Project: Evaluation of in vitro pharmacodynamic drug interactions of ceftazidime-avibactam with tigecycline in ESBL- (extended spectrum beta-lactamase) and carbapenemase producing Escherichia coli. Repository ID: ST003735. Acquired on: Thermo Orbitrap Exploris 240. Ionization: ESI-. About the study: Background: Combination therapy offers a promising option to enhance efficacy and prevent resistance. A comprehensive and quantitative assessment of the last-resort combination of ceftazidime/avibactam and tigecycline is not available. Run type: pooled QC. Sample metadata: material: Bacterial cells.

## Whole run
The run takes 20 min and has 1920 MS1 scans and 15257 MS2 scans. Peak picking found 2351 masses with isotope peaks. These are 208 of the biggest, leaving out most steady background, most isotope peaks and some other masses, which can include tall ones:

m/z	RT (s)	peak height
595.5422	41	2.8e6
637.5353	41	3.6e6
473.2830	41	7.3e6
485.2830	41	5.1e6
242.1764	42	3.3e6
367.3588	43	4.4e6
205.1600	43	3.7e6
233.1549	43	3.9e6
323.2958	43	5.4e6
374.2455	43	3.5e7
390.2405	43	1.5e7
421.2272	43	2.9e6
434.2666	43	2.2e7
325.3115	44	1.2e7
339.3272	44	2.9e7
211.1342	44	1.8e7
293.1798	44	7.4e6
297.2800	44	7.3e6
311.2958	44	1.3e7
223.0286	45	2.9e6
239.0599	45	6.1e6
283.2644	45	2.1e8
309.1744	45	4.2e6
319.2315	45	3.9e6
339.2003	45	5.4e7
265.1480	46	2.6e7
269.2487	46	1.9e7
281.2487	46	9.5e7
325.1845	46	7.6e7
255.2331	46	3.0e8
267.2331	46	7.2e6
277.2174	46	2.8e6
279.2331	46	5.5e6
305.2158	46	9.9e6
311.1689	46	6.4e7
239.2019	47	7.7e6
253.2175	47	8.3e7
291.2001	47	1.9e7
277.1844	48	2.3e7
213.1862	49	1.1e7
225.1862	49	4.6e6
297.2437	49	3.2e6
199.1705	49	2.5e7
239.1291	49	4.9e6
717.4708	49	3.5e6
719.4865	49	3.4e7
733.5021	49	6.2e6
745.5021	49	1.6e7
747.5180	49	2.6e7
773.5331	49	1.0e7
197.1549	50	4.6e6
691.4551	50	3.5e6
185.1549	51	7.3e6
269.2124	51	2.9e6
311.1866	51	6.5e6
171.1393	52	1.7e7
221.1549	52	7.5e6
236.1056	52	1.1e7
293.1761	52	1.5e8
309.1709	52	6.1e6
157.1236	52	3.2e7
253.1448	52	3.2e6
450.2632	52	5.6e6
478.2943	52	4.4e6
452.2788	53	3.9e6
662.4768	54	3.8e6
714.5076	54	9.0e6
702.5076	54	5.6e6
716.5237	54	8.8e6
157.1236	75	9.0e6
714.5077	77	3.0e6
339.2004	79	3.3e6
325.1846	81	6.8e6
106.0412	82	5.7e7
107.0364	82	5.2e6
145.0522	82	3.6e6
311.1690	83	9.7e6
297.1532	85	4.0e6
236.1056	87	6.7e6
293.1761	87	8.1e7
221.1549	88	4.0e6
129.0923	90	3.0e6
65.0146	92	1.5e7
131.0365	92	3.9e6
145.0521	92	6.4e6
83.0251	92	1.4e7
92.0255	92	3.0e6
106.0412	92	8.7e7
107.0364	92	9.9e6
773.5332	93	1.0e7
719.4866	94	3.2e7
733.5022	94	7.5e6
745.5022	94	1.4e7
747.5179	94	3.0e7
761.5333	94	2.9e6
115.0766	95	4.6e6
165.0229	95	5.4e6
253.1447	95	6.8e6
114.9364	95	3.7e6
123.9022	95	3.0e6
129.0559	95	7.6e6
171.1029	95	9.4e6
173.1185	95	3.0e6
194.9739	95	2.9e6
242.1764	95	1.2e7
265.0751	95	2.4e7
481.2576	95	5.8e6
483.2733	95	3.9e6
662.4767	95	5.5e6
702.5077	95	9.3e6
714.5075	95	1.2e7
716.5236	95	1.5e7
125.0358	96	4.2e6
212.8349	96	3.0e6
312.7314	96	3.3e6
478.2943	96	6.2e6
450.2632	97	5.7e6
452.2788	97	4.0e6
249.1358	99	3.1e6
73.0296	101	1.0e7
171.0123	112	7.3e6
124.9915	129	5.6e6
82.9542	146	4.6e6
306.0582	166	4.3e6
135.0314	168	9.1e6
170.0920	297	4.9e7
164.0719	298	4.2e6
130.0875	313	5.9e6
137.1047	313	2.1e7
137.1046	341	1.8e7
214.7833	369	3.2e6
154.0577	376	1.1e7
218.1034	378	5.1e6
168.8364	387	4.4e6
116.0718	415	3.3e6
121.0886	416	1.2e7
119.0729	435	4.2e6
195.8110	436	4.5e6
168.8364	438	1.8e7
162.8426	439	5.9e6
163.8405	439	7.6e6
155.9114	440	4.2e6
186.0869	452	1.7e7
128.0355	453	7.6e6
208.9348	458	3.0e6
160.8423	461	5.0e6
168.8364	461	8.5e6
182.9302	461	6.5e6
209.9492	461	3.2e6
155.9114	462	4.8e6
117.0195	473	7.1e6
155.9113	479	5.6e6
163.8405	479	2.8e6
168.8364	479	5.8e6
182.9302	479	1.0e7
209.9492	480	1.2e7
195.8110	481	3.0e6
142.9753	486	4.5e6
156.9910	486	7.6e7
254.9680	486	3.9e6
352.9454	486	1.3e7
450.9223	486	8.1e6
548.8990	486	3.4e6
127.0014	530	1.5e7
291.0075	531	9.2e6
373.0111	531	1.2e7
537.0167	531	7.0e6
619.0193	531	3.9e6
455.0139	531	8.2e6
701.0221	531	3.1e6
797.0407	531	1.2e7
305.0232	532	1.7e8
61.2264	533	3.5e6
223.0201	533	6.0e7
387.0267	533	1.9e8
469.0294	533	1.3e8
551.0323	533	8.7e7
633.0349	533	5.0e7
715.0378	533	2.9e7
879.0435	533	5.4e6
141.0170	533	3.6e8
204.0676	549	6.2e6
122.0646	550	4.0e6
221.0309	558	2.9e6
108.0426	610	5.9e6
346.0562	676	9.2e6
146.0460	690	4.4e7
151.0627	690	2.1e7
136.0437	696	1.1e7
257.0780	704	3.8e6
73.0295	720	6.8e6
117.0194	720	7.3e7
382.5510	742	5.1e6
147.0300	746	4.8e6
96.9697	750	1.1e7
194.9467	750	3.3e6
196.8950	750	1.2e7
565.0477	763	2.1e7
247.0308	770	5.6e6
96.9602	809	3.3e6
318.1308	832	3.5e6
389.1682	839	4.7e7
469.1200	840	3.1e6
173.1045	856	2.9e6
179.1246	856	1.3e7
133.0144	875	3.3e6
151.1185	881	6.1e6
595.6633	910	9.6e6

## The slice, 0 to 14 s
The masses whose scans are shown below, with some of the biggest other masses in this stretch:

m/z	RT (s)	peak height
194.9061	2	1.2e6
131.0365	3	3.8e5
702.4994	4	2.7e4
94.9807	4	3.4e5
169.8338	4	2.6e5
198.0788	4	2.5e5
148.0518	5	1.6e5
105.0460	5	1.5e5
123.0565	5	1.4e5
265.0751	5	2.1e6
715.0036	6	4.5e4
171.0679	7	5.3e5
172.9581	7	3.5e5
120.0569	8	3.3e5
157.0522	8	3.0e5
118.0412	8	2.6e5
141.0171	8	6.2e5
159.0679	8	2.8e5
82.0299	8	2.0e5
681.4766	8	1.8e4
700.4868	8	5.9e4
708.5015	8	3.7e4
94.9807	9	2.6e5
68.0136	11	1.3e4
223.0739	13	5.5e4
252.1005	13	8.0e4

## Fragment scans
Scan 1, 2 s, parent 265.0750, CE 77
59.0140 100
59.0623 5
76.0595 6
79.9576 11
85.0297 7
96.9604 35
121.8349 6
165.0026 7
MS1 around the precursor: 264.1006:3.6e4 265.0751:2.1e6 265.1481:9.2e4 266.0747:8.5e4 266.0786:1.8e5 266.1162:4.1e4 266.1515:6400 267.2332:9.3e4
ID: Tentative composition C10H17O6S-. This scan alone may not settle the call. (p = 0.87).
Fragment ions: 59.0140 = C2H3O2-; 85.0297 = C4H5O2-; 96.9604 = HO4S-; 165.0026 = C8H5O2S-

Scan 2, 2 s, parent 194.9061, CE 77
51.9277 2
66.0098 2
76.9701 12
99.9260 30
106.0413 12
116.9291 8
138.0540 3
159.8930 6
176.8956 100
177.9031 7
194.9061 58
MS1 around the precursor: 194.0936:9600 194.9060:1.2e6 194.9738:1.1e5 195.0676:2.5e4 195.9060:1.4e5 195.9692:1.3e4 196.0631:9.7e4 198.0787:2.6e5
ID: Reads as inorganic or metal-containing ion. (p = 0.80)

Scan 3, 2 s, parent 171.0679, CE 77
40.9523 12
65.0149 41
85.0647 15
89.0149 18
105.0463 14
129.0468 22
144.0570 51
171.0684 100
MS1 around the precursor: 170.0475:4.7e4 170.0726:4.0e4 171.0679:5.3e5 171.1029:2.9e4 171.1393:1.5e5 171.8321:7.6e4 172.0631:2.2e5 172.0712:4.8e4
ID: Likely formula C9H8N4 ([M-H]-, ion C9H7N4-). This scan alone may not settle the call. (p = 0.91).
Fragment ions: 65.0149 = C3HN2-; 105.0463 = C6H5N2- (loss of C3H2N2); 129.0468 = C8H5N2- (loss of CH2N2); 144.0570 = C8H6N3- (loss of HCN); 171.0684 = precursor

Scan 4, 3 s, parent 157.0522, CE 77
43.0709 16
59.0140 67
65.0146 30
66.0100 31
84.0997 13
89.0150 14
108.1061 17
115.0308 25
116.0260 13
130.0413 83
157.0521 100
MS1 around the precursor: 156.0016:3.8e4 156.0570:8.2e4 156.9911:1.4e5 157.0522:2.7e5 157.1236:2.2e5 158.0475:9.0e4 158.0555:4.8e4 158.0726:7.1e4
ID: Likely formula C8H6N4 ([M-H]-, ion C8H5N4-). (p = 0.89) The spectrum may be mixed.
Chance of each structure for C8H6N4 [M-H]-: [3-(cyanoamino)phenyl]cyanamide, N#CNc1cccc(NC#N)c1, p=0.05; [2-(cyanoamino)phenyl]cyanamide, N#CNc1ccccc1NC#N, p=0.05; quinoxaline-2,3-diimine, N=C1N=c2ccccc2=NC1=N, p=0.05; [4-(cyanoamino)phenyl]cyanamide, N#CNc1ccc(NC#N)cc1, p=0.04; something else, p=0.81
Fragment ions: 65.0146 = C3HN2- (loss of C5H4N2); 130.0413 = C7H4N3- (loss of HCN); 157.0521 = precursor

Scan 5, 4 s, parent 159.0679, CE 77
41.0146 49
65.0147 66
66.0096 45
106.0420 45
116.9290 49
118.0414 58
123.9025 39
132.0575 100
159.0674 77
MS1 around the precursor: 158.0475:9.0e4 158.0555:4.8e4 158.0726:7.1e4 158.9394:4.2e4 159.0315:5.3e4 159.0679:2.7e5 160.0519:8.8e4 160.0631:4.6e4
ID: Likely formula C8H8N4 ([M-H]-, ion C8H7N4-). This scan alone may not settle the call. (p = 0.72).
Fragment ions: 65.0147 = C3HN2- (loss of C5H6N2); 106.0420 = C5H4N3- (loss of C3H3N); 118.0414 = C6H4N3- (loss of C2H3N); 132.0575 = C7H6N3- (loss of HCN); 159.0674 = precursor

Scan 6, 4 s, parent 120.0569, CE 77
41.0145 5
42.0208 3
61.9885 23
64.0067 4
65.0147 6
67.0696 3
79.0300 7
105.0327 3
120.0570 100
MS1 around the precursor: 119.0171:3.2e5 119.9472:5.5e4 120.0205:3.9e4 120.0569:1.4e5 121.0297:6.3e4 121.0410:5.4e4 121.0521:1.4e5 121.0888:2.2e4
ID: Composition C6H6N3-; not identified further.

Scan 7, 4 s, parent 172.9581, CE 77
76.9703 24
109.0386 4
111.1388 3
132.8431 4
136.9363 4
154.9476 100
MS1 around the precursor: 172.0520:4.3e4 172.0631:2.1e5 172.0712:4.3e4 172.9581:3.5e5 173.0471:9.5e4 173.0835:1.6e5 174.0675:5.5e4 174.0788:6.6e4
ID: Composition C2H5O5S2-; not identified further. This scan alone may not settle the call. (p = 0.91).
Fragment ions: 76.9703 = CHO2S- (loss of CH4O3S); 154.9476 = C2H3O4S2- (loss of H2O)

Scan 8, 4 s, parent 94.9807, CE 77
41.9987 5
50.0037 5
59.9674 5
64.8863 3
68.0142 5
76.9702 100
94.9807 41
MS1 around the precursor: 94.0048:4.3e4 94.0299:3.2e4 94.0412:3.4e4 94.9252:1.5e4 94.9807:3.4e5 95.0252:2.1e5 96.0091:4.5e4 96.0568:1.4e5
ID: Composition CH3O3S-; not identified further. This scan alone may not settle the call. (p = 0.98).
Chance of each structure for CH4O3S [M-H]-: Methanesulfonic acid, CS(=O)(=O)O, p=0.22; C=S(=O)(O)O, p=0.05; hydroxymethanesulfinic acid, O=S(O)CO, p=0.03; something else, p=0.70
Fragment ions: 76.9702 = CHO2S- (loss of H2O); 94.9807 = precursor

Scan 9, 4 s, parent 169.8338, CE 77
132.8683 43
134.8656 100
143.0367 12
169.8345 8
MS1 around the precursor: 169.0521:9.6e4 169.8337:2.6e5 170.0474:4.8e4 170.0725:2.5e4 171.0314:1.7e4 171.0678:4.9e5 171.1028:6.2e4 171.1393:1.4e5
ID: Reads as inorganic or metal-containing ion. This scan alone may not settle the call. (p = 0.78)

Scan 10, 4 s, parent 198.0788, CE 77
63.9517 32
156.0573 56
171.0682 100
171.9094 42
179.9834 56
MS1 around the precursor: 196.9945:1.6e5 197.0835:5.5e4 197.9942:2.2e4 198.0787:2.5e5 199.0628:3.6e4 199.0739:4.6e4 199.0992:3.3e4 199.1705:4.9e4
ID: Likely formula C10H9N5 ([M-H]-, ion C10H8N5-). (p = 0.88).
Fragment ions: 156.0573 = C9H6N3- (loss of CH2N2); 171.0682 = C9H7N4- (loss of HCN)

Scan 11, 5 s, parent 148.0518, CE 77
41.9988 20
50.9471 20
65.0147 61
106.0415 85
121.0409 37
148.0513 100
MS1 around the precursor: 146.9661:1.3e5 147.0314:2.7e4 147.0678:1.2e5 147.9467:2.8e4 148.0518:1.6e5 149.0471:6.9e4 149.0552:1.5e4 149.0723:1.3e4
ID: Likely formula C7H7N3O ([M-H]-, ion C7H6N3O-). (p = 0.90).
Chance of each structure for C7H7N3O [M-H]-: 5,8-dihydro-3H-pyrido[2,3-d]pyrimidin-4-one, O=c1[nH]cnc2c1CC=CN2, p=0.06; 1-(2-oxopropyl)pyrazole-4-carbonitrile, CC(=O)Cn1cc(C#N)cn1, p=0.04; 1-acetyl-2-imino-3H-pyrrole-3-carbonitrile, CC(=O)N1C=CC(C#N)C1=N, p=0.03; 5-methyl-1H-pyrazolo[1,5-a]pyrimidin-7-one, Cc1cc(=O)n2[nH]ccc2n1, p=0.03; something else, p=0.84
Fragment ions: 41.9988 = CNO-; 65.0147 = C3HN2- (loss of C4H5NO); 106.0415 = C5H4N3- (loss of C2H2O); 121.0409 = C6H5N2O- (loss of HCN); 148.0513 = precursor

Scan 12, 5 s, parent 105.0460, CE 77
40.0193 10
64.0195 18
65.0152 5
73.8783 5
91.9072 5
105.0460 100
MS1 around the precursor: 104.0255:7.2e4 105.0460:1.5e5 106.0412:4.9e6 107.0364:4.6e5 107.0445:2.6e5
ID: Likely formula C6H6N2 ([M-H]-, ion C6H5N2-). (p = 0.87).
Chance of each structure for C6H6N2 [M-H]-: 1,4-diazocine, C1=CC=NC=CN=C1, p=0.26; 1,3-diazocine, C1=CC=NC=NC=C1, p=0.12; 1,5-diazocine, C1=CN=CC=CN=C1, p=0.04; something else, p=0.58
Fragment ions: 40.0193 = C2H2N- (loss of C4H3N); 64.0195 = C4H2N- (loss of C2H3N); 65.0152 = C3HN2- (loss of C3H4); 105.0460 = precursor

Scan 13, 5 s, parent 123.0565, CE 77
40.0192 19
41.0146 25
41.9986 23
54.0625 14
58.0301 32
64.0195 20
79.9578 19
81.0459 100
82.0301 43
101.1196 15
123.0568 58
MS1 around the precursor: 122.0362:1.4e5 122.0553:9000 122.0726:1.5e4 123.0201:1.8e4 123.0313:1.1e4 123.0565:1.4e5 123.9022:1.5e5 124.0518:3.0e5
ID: Likely formula C6H8N2O ([M-H]-, ion C6H7N2O-). (p = 0.98).
Chance of each structure for C6H8N2O [M-H]-: 2-methyl-4-methylidene-1H-pyrimidin-6-one, C=C1CC(=O)NC(C)=N1, p=0.17; N-[(E)-1-cyanoprop-1-en-2-yl]acetamide, CC(=O)NC(C)=CC#N, p=0.17; N-(2H-pyrrol-5-yl)acetamide, CC(=O)NC1=NCC=C1, p=0.17; something else, p=0.49
Fragment ions: 40.0192 = C2H2N- (loss of C4H5NO); 41.9986 = CNO- (loss of C5H7N); 58.0301 = C2H4NO- (loss of C4H3N); 64.0195 = C4H2N- (loss of C2H5NO); 81.0459 = C4H5N2- (loss of C2H2O); 82.0301 = C4H4NO- (loss of C2H3N); 123.0568 = precursor

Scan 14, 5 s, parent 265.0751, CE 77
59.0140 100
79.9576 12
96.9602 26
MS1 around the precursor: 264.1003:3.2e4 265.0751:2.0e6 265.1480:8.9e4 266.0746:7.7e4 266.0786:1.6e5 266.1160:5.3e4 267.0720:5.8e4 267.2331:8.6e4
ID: Tentative composition C10H17O6S-. This scan alone may not settle the call. (p = 0.87).
Fragment ions: 59.0140 = C2H3O2-; 96.9602 = HO4S-

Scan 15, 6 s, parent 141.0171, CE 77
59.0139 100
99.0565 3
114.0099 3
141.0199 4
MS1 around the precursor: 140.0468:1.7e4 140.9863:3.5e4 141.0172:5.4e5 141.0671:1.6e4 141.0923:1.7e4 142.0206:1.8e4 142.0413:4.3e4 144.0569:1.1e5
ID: Tentative composition C4H6NaO4-. Another ion of the same compound would help confirm this. (p = 0.71).
Fragment ions: 59.0139 = C2H3O2- (loss of C2H3NaO2)

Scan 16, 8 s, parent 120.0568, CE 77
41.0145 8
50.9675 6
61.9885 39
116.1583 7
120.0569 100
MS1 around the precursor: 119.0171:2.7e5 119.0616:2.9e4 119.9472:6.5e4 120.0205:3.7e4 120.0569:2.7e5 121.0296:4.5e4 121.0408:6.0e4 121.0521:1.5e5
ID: Composition C6H6N3-; not identified further. This scan alone may not settle the call.

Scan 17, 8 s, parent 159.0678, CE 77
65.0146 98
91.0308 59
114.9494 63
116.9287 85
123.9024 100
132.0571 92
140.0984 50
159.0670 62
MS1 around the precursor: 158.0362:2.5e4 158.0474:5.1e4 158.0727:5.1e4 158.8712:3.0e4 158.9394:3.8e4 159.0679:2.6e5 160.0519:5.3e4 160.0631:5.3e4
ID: Tentative composition C8H7N4-.

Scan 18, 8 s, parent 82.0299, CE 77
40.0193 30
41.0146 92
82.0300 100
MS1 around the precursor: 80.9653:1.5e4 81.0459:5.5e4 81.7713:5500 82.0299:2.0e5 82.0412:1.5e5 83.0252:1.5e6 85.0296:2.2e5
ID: Composition C4H4NO-; not identified further. Possibly formed in the source.

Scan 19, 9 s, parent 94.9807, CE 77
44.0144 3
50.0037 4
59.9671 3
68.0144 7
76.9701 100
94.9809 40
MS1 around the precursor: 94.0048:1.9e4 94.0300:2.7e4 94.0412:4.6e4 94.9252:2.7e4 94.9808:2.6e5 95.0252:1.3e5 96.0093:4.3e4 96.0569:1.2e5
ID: Composition CH3O3S-; not identified further. This scan alone may not settle the call. (p = 0.90).
Chance of each structure for CH4O3S [M-H]-: Methanesulfonic acid, CS(=O)(=O)O, p=0.23; C=S(=O)(O)O, p=0.03; something else, p=0.74
Fragment ions: 76.9701 = CHO2S- (loss of H2O); 94.9809 = precursor

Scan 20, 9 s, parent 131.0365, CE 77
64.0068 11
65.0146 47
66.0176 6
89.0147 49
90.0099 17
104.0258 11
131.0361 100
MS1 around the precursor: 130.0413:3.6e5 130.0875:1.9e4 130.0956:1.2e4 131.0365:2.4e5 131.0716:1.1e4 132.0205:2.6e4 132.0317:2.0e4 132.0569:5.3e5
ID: Composition C6H3N4-; not identified further. (p = 1.00). Likely class: Organonitrogen compounds.
Fragment ions: 64.0068 = C3N2-•; 65.0146 = C3HN2- (loss of C3H2N2); 90.0099 = C4N3- (loss of C2H3N); 131.0361 = precursor

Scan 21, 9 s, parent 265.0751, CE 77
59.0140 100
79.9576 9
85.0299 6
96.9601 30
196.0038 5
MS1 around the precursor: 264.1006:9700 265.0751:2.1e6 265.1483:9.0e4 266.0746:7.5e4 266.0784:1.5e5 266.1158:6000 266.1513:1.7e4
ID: Tentative composition C10H17O6S-. This scan alone may not settle the call. (p = 0.85).
Fragment ions: 59.0140 = C2H3O2-; 85.0299 = C4H5O2-; 96.9601 = HO4S-

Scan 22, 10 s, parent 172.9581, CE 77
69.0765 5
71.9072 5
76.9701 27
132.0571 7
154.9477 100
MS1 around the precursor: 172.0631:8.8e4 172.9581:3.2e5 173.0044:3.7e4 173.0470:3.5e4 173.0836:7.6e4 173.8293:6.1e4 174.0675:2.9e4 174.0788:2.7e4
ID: Composition C2H5O5S2-; not identified further. This scan alone may not settle the call. (p = 0.91).
Fragment ions: 76.9701 = CHO2S- (loss of CH4O3S); 154.9477 = C2H3O4S2- (loss of H2O)

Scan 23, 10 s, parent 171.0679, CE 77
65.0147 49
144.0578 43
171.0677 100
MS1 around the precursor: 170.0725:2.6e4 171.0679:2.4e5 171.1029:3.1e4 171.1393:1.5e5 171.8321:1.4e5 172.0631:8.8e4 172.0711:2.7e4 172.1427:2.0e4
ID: Likely formula C9H8N4 ([M-H]-, ion C9H7N4-). (p = 0.85).
Fragment ions: 65.0147 = C3HN2-; 144.0578 = C8H6N3- (loss of HCN); 171.0677 = precursor

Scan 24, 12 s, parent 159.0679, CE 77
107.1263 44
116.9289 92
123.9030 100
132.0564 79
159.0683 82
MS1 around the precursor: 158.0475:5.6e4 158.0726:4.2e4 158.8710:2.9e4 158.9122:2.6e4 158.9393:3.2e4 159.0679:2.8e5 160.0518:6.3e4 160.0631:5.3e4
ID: Tentative composition C8H7N4-. Much of the strong signal is not assigned to this ion.

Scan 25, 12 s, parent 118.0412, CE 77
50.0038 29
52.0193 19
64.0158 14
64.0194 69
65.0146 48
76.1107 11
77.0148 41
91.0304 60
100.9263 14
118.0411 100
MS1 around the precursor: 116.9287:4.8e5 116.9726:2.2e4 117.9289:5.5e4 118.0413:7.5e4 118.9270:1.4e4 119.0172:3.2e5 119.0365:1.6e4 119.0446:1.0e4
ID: Composition C6H4N3-; not identified further. (p = 1.00).
Fragment ions: 50.0038 = C3N- (loss of C3H4N2); 52.0193 = C3H2N- (loss of C3H2N2); 64.0194 = C4H2N- (loss of C2H2N2); 65.0146 = C3HN2- (loss of C3H3N); 77.0148 = C4HN2- (loss of C2H3N); 91.0304 = C5H3N2- (loss of HCN); 118.0411 = precursor

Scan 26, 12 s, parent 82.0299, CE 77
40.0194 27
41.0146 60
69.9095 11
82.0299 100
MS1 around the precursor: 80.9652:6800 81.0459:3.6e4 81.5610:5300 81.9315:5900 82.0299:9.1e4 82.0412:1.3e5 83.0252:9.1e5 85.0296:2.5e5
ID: Tentative composition C4H4NO-. The spectrum may be mixed.

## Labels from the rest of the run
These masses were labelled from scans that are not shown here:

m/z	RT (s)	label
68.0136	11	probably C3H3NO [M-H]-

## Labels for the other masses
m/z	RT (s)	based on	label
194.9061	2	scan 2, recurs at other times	probably an inorganic or metal-containing ion (perhaps background, or a peak's tail)
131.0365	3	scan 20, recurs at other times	C6H3N4- (perhaps background, or a peak's tail)
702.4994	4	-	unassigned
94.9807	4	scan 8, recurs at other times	probably CH3O3S- (perhaps background, or a peak's tail)
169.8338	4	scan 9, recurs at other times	probably an inorganic or metal-containing ion (perhaps background, or a peak's tail)
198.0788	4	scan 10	probably C10H9N5 [M-H]-
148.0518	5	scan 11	probably C7H7N3O [M-H]-
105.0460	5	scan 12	probably C6H6N2 [M-H]-
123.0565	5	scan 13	probably C6H8N2O [M-H]-
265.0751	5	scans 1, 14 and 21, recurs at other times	tentatively C10H17O6S- (perhaps background, or a peak's tail)
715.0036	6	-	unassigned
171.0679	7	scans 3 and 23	probably C9H8N4 [M-H]-
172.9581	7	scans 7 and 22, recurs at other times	probably C2H5O5S2- (perhaps background, or a peak's tail)
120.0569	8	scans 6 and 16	probably C6H6N3-
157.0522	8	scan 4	probably C8H6N4 [M-H]- (the spectrum may be mixed)
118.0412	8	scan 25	C6H4N3-
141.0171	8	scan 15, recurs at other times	tentatively C4H6NaO4- (perhaps background, or a peak's tail)
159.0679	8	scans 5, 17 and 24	probably C8H8N4 [M-H]-
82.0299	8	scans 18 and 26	probably C4H4NO-
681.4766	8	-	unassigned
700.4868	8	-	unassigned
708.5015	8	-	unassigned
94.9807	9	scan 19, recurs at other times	probably CH3O3S- (perhaps background, or a peak's tail)
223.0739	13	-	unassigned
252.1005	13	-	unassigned